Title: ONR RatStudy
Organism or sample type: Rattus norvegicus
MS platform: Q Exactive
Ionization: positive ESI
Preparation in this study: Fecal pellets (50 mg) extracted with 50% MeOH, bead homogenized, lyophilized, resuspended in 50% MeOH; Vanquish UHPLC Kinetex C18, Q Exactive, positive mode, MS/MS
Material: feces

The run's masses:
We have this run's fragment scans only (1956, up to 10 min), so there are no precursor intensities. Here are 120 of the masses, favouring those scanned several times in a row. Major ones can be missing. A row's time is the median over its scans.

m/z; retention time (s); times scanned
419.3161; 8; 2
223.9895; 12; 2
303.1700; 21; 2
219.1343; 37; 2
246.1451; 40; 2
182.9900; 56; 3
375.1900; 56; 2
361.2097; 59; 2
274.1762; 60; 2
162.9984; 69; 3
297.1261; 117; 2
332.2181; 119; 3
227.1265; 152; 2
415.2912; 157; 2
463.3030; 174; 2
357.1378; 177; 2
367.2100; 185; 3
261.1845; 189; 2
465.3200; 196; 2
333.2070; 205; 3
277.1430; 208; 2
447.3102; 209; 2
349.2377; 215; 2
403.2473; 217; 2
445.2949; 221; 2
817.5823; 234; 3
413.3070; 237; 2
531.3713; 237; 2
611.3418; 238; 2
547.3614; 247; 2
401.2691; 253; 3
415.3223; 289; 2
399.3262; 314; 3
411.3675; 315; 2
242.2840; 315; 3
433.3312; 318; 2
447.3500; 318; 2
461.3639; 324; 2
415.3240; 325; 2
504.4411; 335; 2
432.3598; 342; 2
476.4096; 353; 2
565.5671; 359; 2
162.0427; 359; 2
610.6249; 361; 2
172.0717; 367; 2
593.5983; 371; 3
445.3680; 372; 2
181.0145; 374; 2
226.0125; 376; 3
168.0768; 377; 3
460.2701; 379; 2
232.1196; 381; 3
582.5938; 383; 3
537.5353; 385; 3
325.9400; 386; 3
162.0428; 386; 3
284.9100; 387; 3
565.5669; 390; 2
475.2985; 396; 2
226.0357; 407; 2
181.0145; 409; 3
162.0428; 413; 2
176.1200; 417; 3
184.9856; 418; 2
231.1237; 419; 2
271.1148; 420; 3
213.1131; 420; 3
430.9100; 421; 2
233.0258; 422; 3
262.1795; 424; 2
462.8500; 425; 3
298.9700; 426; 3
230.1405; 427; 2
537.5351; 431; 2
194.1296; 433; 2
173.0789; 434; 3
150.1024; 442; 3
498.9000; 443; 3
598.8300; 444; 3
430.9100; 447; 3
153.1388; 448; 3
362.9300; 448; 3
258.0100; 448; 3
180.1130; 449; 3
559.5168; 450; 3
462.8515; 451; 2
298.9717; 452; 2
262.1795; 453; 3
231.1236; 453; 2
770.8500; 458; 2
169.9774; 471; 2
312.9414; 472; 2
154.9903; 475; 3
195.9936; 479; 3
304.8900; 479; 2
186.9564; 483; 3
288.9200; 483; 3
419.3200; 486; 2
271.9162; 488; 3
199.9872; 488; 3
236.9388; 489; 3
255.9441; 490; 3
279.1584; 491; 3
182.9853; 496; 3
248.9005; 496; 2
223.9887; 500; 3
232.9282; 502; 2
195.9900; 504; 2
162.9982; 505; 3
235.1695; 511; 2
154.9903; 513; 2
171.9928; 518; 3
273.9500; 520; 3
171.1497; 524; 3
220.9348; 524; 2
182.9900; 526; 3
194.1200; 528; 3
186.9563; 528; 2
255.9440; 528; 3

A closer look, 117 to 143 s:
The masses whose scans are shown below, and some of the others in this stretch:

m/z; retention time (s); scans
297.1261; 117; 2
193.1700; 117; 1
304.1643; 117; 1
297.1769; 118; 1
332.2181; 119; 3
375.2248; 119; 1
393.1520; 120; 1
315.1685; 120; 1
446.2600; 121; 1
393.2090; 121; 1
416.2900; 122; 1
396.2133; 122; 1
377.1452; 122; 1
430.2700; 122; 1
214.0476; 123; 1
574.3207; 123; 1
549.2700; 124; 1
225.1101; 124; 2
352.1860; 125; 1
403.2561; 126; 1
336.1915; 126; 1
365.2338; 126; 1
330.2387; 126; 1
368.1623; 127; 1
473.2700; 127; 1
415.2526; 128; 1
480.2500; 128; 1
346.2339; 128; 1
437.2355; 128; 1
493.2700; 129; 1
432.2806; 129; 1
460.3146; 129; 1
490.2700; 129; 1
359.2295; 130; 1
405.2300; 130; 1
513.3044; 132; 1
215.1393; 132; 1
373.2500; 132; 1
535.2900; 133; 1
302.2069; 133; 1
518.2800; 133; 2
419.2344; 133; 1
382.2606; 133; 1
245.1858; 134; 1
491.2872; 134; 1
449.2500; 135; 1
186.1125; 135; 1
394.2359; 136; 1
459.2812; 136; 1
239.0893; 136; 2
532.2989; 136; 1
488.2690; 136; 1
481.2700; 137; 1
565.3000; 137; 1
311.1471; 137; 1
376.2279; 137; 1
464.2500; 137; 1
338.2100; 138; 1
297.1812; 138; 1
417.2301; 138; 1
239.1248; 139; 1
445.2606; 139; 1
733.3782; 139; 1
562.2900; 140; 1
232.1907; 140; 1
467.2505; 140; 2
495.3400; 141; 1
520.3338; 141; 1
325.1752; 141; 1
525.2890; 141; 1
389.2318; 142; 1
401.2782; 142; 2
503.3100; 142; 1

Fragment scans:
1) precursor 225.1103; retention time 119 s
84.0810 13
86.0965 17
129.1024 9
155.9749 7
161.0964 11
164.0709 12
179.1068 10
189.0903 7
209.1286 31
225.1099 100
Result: Neutral losses: 2 H2O to 189.0903. Small ions: 86.0965 C5H12N+, 84.0810 C5H10N+. Often a marker: 86.0965 (leucine or isoleucine immonium), 84.0810 (lysine or pipecolate immonium); isomers are possible.

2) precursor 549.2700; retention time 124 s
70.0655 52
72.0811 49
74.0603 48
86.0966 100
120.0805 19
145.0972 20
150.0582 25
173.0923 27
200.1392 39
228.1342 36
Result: Small ions: 120.0805 C8H10N+, 86.0966 C5H12N+, 74.0603 C3H8NO+, 72.0811 C4H10N+, 70.0655 C4H8N+. Often a marker: 120.0805 (phenylalanine immonium), 86.0966 (leucine or isoleucine immonium), 70.0655 (proline immonium); isomers are possible.

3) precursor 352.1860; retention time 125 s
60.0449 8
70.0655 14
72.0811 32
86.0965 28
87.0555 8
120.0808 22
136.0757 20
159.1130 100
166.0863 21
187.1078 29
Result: [M+H]+ of C17H25N3O5; a weak lead is Val-Ser-Phe, CC(C)C(N)C(=O)NC(CO)C(=O)NC(Cc1ccccc1)C(=O)O or something close to it.
Peaks: m/z 187.1078 C8H15N2O3+ loss of C9H11NO2 | m/z 166.0863 C9H12NO2+ loss of C8H14N2O3 | m/z 159.1130 C7H15N2O2+ loss of C10H11NO3 | m/z 136.0757 C8H10NO+ | m/z 120.0808 C8H10N+ | m/z 87.0555 C3H7N2O+ | m/z 86.0965 C5H12N+ | m/z 72.0811 C4H10N+ | m/z 70.0655 C4H8N+ | m/z 60.0449 C2H6NO+

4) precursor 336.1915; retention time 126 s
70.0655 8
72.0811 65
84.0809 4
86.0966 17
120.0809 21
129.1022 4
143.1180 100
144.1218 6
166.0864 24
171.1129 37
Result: [M+H]+ of C17H25N3O4; a weak lead is Ala-Val-Phe, CC(N)C(=O)NC(C(=O)NC(Cc1ccccc1)C(=O)O)C(C)C or something close to it.
Structure candidates for C17H25N3O4 [M+H]+, most likely first: 0.25 Ala-Val-Phe, CC(N)C(=O)NC(C(=O)NC(Cc1ccccc1)C(=O)O)C(C)C | 0.07 Val-Ala-Phe, CC(NC(=O)C(N)C(C)C)C(=O)NC(Cc1ccccc1)C(=O)O | 0.68 not listed
Peaks: m/z 171.1129 C8H15N2O2+ loss of C9H11NO2 | m/z 166.0864 C9H12NO2+ loss of C8H14N2O2 | m/z 143.1180 C7H15N2O+ loss of C10H11NO3 | m/z 120.0809 C8H10N+ | m/z 86.0966 C5H12N+ | m/z 84.0809 C5H10N+ | m/z 72.0811 C4H10N+ | m/z 70.0655 C4H8N+

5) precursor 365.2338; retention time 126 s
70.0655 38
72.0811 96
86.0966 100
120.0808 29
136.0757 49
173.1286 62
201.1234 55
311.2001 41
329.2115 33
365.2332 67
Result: Neutral losses: 2 H2O to 329.2115. Small ions: 120.0808 C8H10N+, 86.0966 C5H12N+, 72.0811 C4H10N+, 70.0655 C4H8N+. Often a marker: 120.0808 (phenylalanine immonium), 86.0966 (leucine or isoleucine immonium), 70.0655 (proline immonium); isomers are possible.

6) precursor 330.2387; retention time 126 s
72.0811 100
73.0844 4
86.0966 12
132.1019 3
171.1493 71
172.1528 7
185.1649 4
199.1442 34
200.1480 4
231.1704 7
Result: Likely formula C16H31N3O4 ([M+H]+, ion C16H32N3O4+).
Structure candidates for C16H31N3O4 [M+H]+, most likely first: 0.29 Val-Val-Leu, CC(C)CC(NC(=O)C(NC(=O)C(N)C(C)C)C(C)C)C(=O)O | 0.18 Val-Val-Ile, CCC(C)C(NC(=O)C(NC(=O)C(N)C(C)C)C(C)C)C(=O)O | 0.53 not listed
Peaks: m/z 231.1704 C11H23N2O3+ loss of C5H9NO | m/z 199.1442 C10H19N2O2+ loss of C6H13NO2 | m/z 171.1493 C9H19N2O+ loss of C7H13NO3 | m/z 86.0966 C5H12N+ | m/z 72.0811 C4H10N+

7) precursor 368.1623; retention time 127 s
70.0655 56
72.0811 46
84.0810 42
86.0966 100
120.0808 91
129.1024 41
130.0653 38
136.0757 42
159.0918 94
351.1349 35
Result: [M+H]+ of C20H21N3O4; probably Tryptophyltyrosine, NC(Cc1c[nH]c2ccccc12)C(=O)NC(Cc1ccc(O)cc1)C(=O)O or a near isomer.
Peaks: m/z 351.1349 C20H19N2O4+ loss of NH3 | m/z 159.0918 C10H11N2+ | m/z 136.0757 C8H10NO+ | m/z 130.0653 C9H8N+ | m/z 129.1024 C6H13N2O+ | m/z 120.0808 C8H10N+ | m/z 86.0966 C5H12N+ | m/z 84.0810 C5H10N+ | m/z 72.0811 C4H10N+ | m/z 70.0655 C4H8N+

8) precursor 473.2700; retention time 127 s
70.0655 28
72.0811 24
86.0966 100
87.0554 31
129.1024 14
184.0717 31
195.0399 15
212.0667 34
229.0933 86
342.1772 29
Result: Small ions: 87.0554 C3H7N2O+, 86.0966 C5H12N+, 72.0811 C4H10N+, 70.0655 C4H8N+. Often a marker: 70.0655 (proline immonium); isomers are possible.

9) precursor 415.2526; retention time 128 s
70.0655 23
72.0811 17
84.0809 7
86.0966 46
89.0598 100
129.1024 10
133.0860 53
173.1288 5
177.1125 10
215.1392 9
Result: Small ions: 89.0598 C4H9O2+, 86.0966 C5H12N+, 84.0809 C5H10N+, 72.0811 C4H10N+, 70.0655 C4H8N+. Often a marker: 89.0598 (polyethylene glycol unit), 86.0966 (leucine or isoleucine immonium), 70.0655 (proline immonium); isomers are possible.

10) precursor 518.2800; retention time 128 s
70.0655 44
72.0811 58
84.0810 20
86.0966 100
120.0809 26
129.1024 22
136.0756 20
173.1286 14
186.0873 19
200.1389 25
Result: Likely formula C22H39N5O9 ([M+H]+, ion C22H40N5O9+). This scan alone may not settle the call.
Peaks: m/z 200.1389 C9H18N3O2+ | m/z 186.0873 C7H12N3O3+ | m/z 173.1286 C8H17N2O2+ | m/z 136.0756 C8H10NO+ | m/z 129.1024 C6H13N2O+ | m/z 120.0809 C8H10N+ | m/z 86.0966 C5H12N+ | m/z 84.0810 C5H10N+ | m/z 72.0811 C4H10N+ | m/z 70.0655 C4H8N+

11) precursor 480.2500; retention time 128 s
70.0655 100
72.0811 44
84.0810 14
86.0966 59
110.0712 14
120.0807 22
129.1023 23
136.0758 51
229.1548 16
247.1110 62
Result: Small ions: 120.0807 C8H10N+, 86.0966 C5H12N+, 84.0810 C5H10N+, 72.0811 C4H10N+, 70.0655 C4H8N+. Often a marker: 120.0807 (phenylalanine immonium), 86.0966 (leucine or isoleucine immonium), 70.0655 (proline immonium); isomers are possible. Formula candidates: C27H34N3O5+ 0.08.

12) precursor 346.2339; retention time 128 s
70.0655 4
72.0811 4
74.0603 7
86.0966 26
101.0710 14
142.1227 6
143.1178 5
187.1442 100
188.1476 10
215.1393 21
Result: Likely formula C16H31N3O5 ([M+H]+, ion C16H32N3O5+).
Structure candidates for C16H31N3O5 [M+H]+, most likely first: 0.13 Thr-Ile-Ile, CCC(C)C(NC(=O)C(NC(=O)C(N)C(C)O)C(C)CC)C(=O)O | 0.07 Thr-Ile-Leu, CCC(C)C(NC(=O)C(N)C(C)O)C(=O)NC(CC(C)C)C(=O)O | 0.05 Thr-Leu-Ile, CCC(C)C(NC(=O)C(CC(C)C)NC(=O)C(N)C(C)O)C(=O)O | 0.75 not listed
Peaks: m/z 215.1393 C10H19N2O3+ loss of C6H13NO2 | m/z 187.1442 C9H19N2O2+ loss of C7H13NO3 | m/z 143.1178 C7H15N2O+ | m/z 142.1227 C8H16NO+ | m/z 101.0710 C4H9N2O+ | m/z 86.0966 C5H12N+ | m/z 74.0603 C3H8NO+ | m/z 70.0655 C4H8N+

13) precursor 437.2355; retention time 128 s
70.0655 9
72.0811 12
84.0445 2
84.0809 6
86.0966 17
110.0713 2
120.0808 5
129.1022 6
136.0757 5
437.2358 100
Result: Small ions: 120.0808 C8H10N+, 86.0966 C5H12N+, 84.0809 C5H10N+, 84.0445 C4H6NO+, 72.0811 C4H10N+, 70.0655 C4H8N+. Often a marker: 120.0808 (phenylalanine immonium), 86.0966 (leucine or isoleucine immonium), 84.0809 (lysine or pipecolate immonium); isomers are possible.

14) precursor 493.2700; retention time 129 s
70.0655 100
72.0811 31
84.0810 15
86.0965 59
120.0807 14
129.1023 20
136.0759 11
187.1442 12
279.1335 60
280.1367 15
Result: Small ions: 120.0807 C8H10N+, 86.0965 C5H12N+, 84.0810 C5H10N+, 72.0811 C4H10N+, 70.0655 C4H8N+. Often a marker: 86.0965 (leucine or isoleucine immonium), 84.0810 (lysine or pipecolate immonium), 70.0655 (proline immonium); isomers are possible. Formula candidates: C29H37N2O5+ 0.17.

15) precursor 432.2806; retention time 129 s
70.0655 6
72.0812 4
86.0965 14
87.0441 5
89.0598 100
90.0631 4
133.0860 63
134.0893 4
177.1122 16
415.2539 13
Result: Likely Nonaethylene glycol, OCCOCCOCCOCCOCCOCCOCCOCCOCCO (C18H38O10, [M+NH4]+).
Structure candidates for C18H38O10 [M+NH4]+, most likely first: 0.86 Nonaethylene glycol, OCCOCCOCCOCCOCCOCCOCCOCCOCCO | 0.14 not listed
Peaks: m/z 415.2539 C18H39O10+ loss of NH3 | m/z 177.1122 C8H17O4+ from *CCOCCOCCOCCO | m/z 133.0860 C6H13O3+ from *CCOCCOCCO | m/z 89.0598 C4H9O2+ from *CCOCCO | m/z 87.0441 C4H7O2+

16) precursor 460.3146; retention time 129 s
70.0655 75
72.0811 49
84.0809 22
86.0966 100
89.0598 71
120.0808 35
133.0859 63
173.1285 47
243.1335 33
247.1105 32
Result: Best ion formula, uncertain: C20H46NO10+. This scan alone may not settle the call.
Peaks: m/z 133.0859 C6H13O3+ | m/z 89.0598 C4H9O2+

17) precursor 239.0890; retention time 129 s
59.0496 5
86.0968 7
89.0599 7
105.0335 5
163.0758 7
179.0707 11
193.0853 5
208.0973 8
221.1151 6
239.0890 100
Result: Small ions: 89.0599 C4H9O2+, 86.0968 C5H12N+, 59.0496 C3H7O+. Often a marker: 89.0599 (polyethylene glycol unit), 86.0968 (leucine or isoleucine immonium); isomers are possible.

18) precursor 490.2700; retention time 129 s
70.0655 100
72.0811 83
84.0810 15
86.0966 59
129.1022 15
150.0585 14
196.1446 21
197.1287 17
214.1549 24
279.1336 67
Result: Small ions: 86.0966 C5H12N+, 84.0810 C5H10N+, 72.0811 C4H10N+, 70.0655 C4H8N+. Often a marker: 86.0966 (leucine or isoleucine immonium), 84.0810 (lysine or pipecolate immonium), 70.0655 (proline immonium); isomers are possible. Formula candidates: C29H36N3O4+ 0.29.

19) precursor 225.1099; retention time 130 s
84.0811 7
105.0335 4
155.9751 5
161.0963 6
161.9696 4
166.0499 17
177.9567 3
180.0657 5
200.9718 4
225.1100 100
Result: Small ions: 84.0811 C5H10N+. Often a marker: 84.0811 (lysine or pipecolate immonium); isomers are possible.

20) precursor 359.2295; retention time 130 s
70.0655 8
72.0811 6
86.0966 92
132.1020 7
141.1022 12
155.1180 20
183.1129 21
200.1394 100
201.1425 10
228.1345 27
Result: [M+H]+ of C16H30N4O5; a weak lead is Asn-Leu-Ile, CCC(C)C(NC(=O)C(CC(C)C)NC(=O)C(N)CC(N)=O)C(=O)O or something close to it.
Peaks: m/z 228.1345 C10H18N3O3+ loss of C6H13NO2 | m/z 200.1394 C9H18N3O2+ loss of C7H13NO3 | m/z 183.1129 C9H15N2O2+ loss of C7H16N2O3 | m/z 155.1180 C8H15N2O+ | m/z 141.1022 C7H13N2O+ | m/z 132.1020 C6H14NO2+ | m/z 86.0966 C5H12N+ | m/z 72.0811 C4H10N+ | m/z 70.0655 C4H8N+

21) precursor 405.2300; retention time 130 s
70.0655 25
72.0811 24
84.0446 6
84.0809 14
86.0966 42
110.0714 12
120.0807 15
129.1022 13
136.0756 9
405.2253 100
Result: Small ions: 120.0807 C8H10N+, 86.0966 C5H12N+, 84.0809 C5H10N+, 84.0446 C4H6NO+, 72.0811 C4H10N+, 70.0655 C4H8N+. Often a marker: 120.0807 (phenylalanine immonium), 86.0966 (leucine or isoleucine immonium), 84.0809 (lysine or pipecolate immonium); isomers are possible.

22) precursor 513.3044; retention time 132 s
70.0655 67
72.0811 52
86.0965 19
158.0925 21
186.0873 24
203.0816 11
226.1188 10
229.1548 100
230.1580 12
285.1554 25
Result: Likely formula C23H40N6O7 ([M+H]+, ion C23H41N6O7+). This scan alone may not settle the call.
Structure candidates for C23H40N6O7 [M+H]+, most likely first: 0.08 CCC(C)C(NC(=O)C1CCCN1C(=O)C(NC(=O)C(C)NC(=O)C(N)CC(N)=O)C(C)C)C(=O)O (in silico) | 0.03 CC(C)CC(NC(=O)C1CCCN1C(=O)C(NC(=O)C(C)NC(=O)C(N)CC(N)=O)C(C)C)C(=O)O (in silico) | 0.89 not listed
Peaks: m/z 285.1554 C12H21N4O4+ | m/z 229.1548 C11H21N2O3+ | m/z 226.1188 C10H16N3O3+ | m/z 203.0816 C11H11N2O2+ | m/z 186.0873 C7H12N3O3+ | m/z 158.0925 C6H12N3O2+ | m/z 86.0965 C5H12N+ | m/z 72.0811 C4H10N+ | m/z 70.0655 C4H8N+

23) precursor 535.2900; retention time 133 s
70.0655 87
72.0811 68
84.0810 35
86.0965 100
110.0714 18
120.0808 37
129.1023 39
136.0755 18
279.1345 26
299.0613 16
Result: Elutes with scan 22, and the two masses fit one molecule, C23H40N6O7, as [M+H]+ there and [M+Na]+ here. From this scan alone: Small ions: 120.0808 C8H10N+, 86.0965 C5H12N+, 84.0810 C5H10N+, 72.0811 C4H10N+, 70.0655 C4H8N+. Often a marker: 120.0808 (phenylalanine immonium), 86.0965 (leucine or isoleucine immonium), 84.0810 (lysine or pipecolate immonium); isomers are possible.

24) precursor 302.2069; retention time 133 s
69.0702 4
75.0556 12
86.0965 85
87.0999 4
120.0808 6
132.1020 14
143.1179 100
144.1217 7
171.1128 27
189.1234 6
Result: Likely formula C14H27N3O4 ([M+H]+, ion C14H28N3O4+).
Structure candidates for C14H27N3O4 [M+H]+, most likely first: 0.17 Gly-Ile-Ile, CCC(C)C(NC(=O)C(NC(=O)CN)C(C)CC)C(=O)O | 0.05 Gly-Leu-Ile, CCC(C)C(NC(=O)C(CC(C)C)NC(=O)CN)C(=O)O | 0.04 Gly-Ile-Leu, CCC(C)C(NC(=O)CN)C(=O)NC(CC(C)C)C(=O)O | 0.74 not listed
Peaks: m/z 189.1234 C8H17N2O3+ loss of C6H11NO | m/z 171.1128 C8H15N2O2+ loss of C6H13NO2 | m/z 143.1179 C7H15N2O+ loss of C7H13NO3 | m/z 132.1020 C6H14NO2+ loss of C8H14N2O2 | m/z 120.0808 C8H10N+ | m/z 86.0965 C5H12N+ | m/z 75.0556 C2H7N2O+

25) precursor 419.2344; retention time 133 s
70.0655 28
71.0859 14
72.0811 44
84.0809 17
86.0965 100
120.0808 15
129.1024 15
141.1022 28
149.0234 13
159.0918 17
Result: Small ions: 120.0808 C8H10N+, 86.0965 C5H12N+, 84.0809 C5H10N+, 72.0811 C4H10N+, 71.0859 C5H11+, 70.0655 C4H8N+. Often a marker: 86.0965 (leucine or isoleucine immonium), 84.0809 (lysine or pipecolate immonium), 70.0655 (proline immonium); isomers are possible. Formula candidates: C26H31N2O3+ 0.09.

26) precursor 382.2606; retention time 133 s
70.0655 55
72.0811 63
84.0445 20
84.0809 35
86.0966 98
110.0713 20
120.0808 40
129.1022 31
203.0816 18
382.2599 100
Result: Best ion formula, uncertain: C21H36NO5+. Another ion of the same compound would help confirm this.

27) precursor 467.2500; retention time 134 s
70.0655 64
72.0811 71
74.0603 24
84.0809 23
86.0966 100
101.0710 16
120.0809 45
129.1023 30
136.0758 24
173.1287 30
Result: Best ion formula, uncertain: C22H35N4O7+.
Peaks: m/z 173.1287 C8H17N2O2+ | m/z 136.0758 C8H10NO+ | m/z 129.1023 C6H13N2O+ | m/z 120.0809 C8H10N+ | m/z 101.0710 C4H9N2O+ | m/z 86.0966 C5H12N+ | m/z 84.0809 C5H10N+ | m/z 74.0603 C3H8NO+ | m/z 72.0811 C4H10N+ | m/z 70.0655 C4H8N+

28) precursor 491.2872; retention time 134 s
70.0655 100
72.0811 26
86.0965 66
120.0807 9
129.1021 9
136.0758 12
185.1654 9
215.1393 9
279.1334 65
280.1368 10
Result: Likely formula C25H38N4O6 ([M+H]+, ion C25H39N4O6+). This scan alone may not settle the call.
Peaks: m/z 279.1334 C14H19N2O4+ | m/z 215.1393 C10H19N2O3+ | m/z 185.1654 C10H21N2O+ | m/z 136.0758 C8H10NO+ | m/z 129.1021 C6H13N2O+ | m/z 120.0807 C8H10N+ | m/z 86.0965 C5H12N+ | m/z 72.0811 C4H10N+ | m/z 70.0655 C4H8N+

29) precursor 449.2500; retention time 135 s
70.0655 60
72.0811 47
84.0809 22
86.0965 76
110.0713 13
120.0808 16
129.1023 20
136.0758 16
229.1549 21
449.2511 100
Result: Small ions: 120.0808 C8H10N+, 86.0965 C5H12N+, 84.0809 C5H10N+, 72.0811 C4H10N+, 70.0655 C4H8N+. Often a marker: 120.0808 (phenylalanine immonium), 86.0965 (leucine or isoleucine immonium), 84.0809 (lysine or pipecolate immonium); isomers are possible.

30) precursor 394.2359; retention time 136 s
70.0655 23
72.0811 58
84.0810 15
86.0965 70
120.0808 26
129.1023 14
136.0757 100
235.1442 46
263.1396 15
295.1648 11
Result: Likely formula C20H31N3O5 ([M+H]+, ion C20H32N3O5+).
Peaks: m/z 295.1648 C15H23N2O4+ loss of C5H9NO | m/z 263.1396 C14H19N2O3+ loss of C6H13NO2 | m/z 235.1442 C13H19N2O2+ loss of C7H13NO3 | m/z 136.0757 C8H10NO+ | m/z 129.1023 C6H13N2O+ | m/z 120.0808 C8H10N+ | m/z 86.0965 C5H12N+ | m/z 84.0810 C5H10N+ | m/z 72.0811 C4H10N+ | m/z 70.0655 C4H8N+

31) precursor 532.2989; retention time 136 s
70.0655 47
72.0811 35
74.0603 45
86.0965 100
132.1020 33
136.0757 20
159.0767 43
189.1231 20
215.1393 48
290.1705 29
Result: Best ion formula, uncertain: C23H42N5O9+.
Peaks: m/z 290.1705 C12H24N3O5+ | m/z 215.1393 C10H19N2O3+ | m/z 189.1231 C8H17N2O3+ | m/z 159.0767 C6H11N2O3+ | m/z 136.0757 C8H10NO+ | m/z 132.1020 C6H14NO2+ | m/z 86.0965 C5H12N+ | m/z 74.0603 C3H8NO+ | m/z 72.0811 C4H10N+ | m/z 70.0655 C4H8N+

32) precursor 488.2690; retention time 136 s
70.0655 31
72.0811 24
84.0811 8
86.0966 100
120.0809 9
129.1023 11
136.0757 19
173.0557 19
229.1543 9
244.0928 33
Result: Likely formula C21H37N5O8 ([M+H]+, ion C21H38N5O8+). This scan alone may not settle the call.
Peaks: m/z 244.0928 C9H14N3O5+ | m/z 229.1543 C11H21N2O3+ | m/z 173.0557 C6H9N2O4+ | m/z 136.0757 C8H10NO+ | m/z 129.1023 C6H13N2O+ | m/z 120.0809 C8H10N+ | m/z 86.0966 C5H12N+ | m/z 84.0811 C5H10N+ | m/z 72.0811 C4H10N+ | m/z 70.0655 C4H8N+

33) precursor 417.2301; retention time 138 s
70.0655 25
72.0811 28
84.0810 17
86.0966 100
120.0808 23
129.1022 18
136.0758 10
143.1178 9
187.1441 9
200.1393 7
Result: Small ions: 120.0808 C8H10N+, 86.0966 C5H12N+, 84.0810 C5H10N+, 72.0811 C4H10N+, 70.0655 C4H8N+. Often a marker: 120.0808 (phenylalanine immonium), 86.0966 (leucine or isoleucine immonium), 84.0810 (lysine or pipecolate immonium); isomers are possible.

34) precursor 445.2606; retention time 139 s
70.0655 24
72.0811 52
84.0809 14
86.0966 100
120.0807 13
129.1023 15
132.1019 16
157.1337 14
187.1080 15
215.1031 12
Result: Small ions: 120.0807 C8H10N+, 86.0966 C5H12N+, 84.0809 C5H10N+, 72.0811 C4H10N+, 70.0655 C4H8N+. Often a marker: 86.0966 (leucine or isoleucine immonium), 70.0655 (proline immonium); isomers are possible.

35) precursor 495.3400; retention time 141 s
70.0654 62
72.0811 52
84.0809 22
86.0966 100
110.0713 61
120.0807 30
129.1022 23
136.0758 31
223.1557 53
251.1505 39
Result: Small ions: 120.0807 C8H10N+, 86.0966 C5H12N+, 84.0809 C5H10N+, 72.0811 C4H10N+, 70.0654 C4H8N+. Often a marker: 120.0807 (phenylalanine immonium), 86.0966 (leucine or isoleucine immonium), 84.0809 (lysine or pipecolate immonium); isomers are possible.

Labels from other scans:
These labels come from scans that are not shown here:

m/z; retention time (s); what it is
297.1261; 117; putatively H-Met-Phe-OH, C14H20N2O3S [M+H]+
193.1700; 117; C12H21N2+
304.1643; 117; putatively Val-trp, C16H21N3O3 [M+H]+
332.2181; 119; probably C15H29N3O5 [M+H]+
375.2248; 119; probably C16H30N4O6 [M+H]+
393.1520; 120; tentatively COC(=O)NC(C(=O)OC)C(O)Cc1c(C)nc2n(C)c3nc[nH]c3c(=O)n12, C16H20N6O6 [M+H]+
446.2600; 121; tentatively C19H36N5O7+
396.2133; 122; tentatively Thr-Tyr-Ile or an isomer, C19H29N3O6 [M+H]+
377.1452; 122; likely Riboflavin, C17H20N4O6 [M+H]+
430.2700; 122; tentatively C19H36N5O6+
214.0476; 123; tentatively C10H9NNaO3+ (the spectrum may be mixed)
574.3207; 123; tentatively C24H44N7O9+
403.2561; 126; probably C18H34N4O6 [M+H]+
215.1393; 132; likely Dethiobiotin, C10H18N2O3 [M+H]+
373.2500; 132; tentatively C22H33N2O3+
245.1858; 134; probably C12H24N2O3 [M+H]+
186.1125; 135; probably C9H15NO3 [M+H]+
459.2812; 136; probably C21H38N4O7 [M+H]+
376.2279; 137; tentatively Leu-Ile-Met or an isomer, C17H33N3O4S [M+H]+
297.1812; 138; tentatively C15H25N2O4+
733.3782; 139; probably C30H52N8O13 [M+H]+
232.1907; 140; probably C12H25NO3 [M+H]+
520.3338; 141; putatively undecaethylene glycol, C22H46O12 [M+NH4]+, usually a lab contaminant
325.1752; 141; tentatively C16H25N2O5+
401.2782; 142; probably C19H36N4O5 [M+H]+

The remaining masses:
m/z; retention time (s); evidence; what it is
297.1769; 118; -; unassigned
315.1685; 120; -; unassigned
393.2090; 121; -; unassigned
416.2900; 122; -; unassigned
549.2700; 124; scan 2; unassigned
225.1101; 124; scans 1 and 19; unassigned
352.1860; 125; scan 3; tentatively Val-Ser-Phe or an isomer, C17H25N3O5 [M+H]+
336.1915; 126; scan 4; tentatively Ala-Val-Phe or an isomer, C17H25N3O4 [M+H]+
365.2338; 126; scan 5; unassigned
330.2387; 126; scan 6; probably C16H31N3O4 [M+H]+
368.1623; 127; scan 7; likely Tryptophyltyrosine or an isomer, C20H21N3O4 [M+H]+
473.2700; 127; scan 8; unassigned
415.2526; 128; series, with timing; probably [M+H]+ of the molecule that gives 432.2806 (likely Nonaethylene glycol), usually a lab contaminant
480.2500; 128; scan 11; unassigned
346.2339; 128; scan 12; probably C16H31N3O5 [M+H]+
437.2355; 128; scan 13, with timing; probably [M+Na]+ of the molecule that gives 432.2806 (likely Nonaethylene glycol), usually a lab contaminant
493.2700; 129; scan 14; unassigned
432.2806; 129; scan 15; likely Nonaethylene glycol, C18H38O10 [M+NH4]+, usually a lab contaminant
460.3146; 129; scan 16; tentatively C20H46NO10+
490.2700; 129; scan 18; unassigned
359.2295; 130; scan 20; tentatively Asn-Leu-Ile or an isomer, C16H30N4O5 [M+H]+
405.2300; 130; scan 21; unassigned
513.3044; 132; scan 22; probably C23H40N6O7 [M+H]+
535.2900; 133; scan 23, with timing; probably [M+Na]+ of the molecule that gives 513.3044 (C23H40N6O7)
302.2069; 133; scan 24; probably C14H27N3O4 [M+H]+
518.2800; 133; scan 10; probably C22H39N5O9 [M+H]+
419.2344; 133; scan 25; unassigned
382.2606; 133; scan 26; tentatively C21H36NO5+
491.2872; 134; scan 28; probably C25H38N4O6 [M+H]+
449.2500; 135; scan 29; unassigned
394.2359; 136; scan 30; probably C20H31N3O5 [M+H]+
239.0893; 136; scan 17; unassigned
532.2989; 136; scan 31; tentatively C23H42N5O9+
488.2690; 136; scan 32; probably C21H37N5O8 [M+H]+
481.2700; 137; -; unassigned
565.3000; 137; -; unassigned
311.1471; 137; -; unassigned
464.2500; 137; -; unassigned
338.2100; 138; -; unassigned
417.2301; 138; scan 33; unassigned
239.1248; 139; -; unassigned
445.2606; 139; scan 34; unassigned
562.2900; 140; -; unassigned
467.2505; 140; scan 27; tentatively C22H35N4O7+
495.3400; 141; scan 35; unassigned
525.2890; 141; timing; probably [M+Na]+ of the molecule that gives 520.3338 (putatively undecaethylene glycol), usually a lab contaminant
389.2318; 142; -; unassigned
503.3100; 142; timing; probably [M+H]+ of the molecule that gives 520.3338 (putatively undecaethylene glycol), usually a lab contaminant

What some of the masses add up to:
- At 129 s, 3 masses probably come from one molecule, likely Nonaethylene glycol (C18H38O10), usually a lab contaminant: 432.2806 [M+NH4]+, 415.2526 [M+H]+ and 437.2355 [M+Na]+.
- At 132 s, 2 masses probably come from one molecule, C23H40N6O7: 513.3044 [M+H]+ and 535.2900 [M+Na]+.
- At 141 s, 3 masses probably come from one molecule, putatively undecaethylene glycol (C22H46O12), usually a lab contaminant: 520.3338 [M+NH4]+, 503.3100 [M+H]+ and 525.2890 [M+Na]+.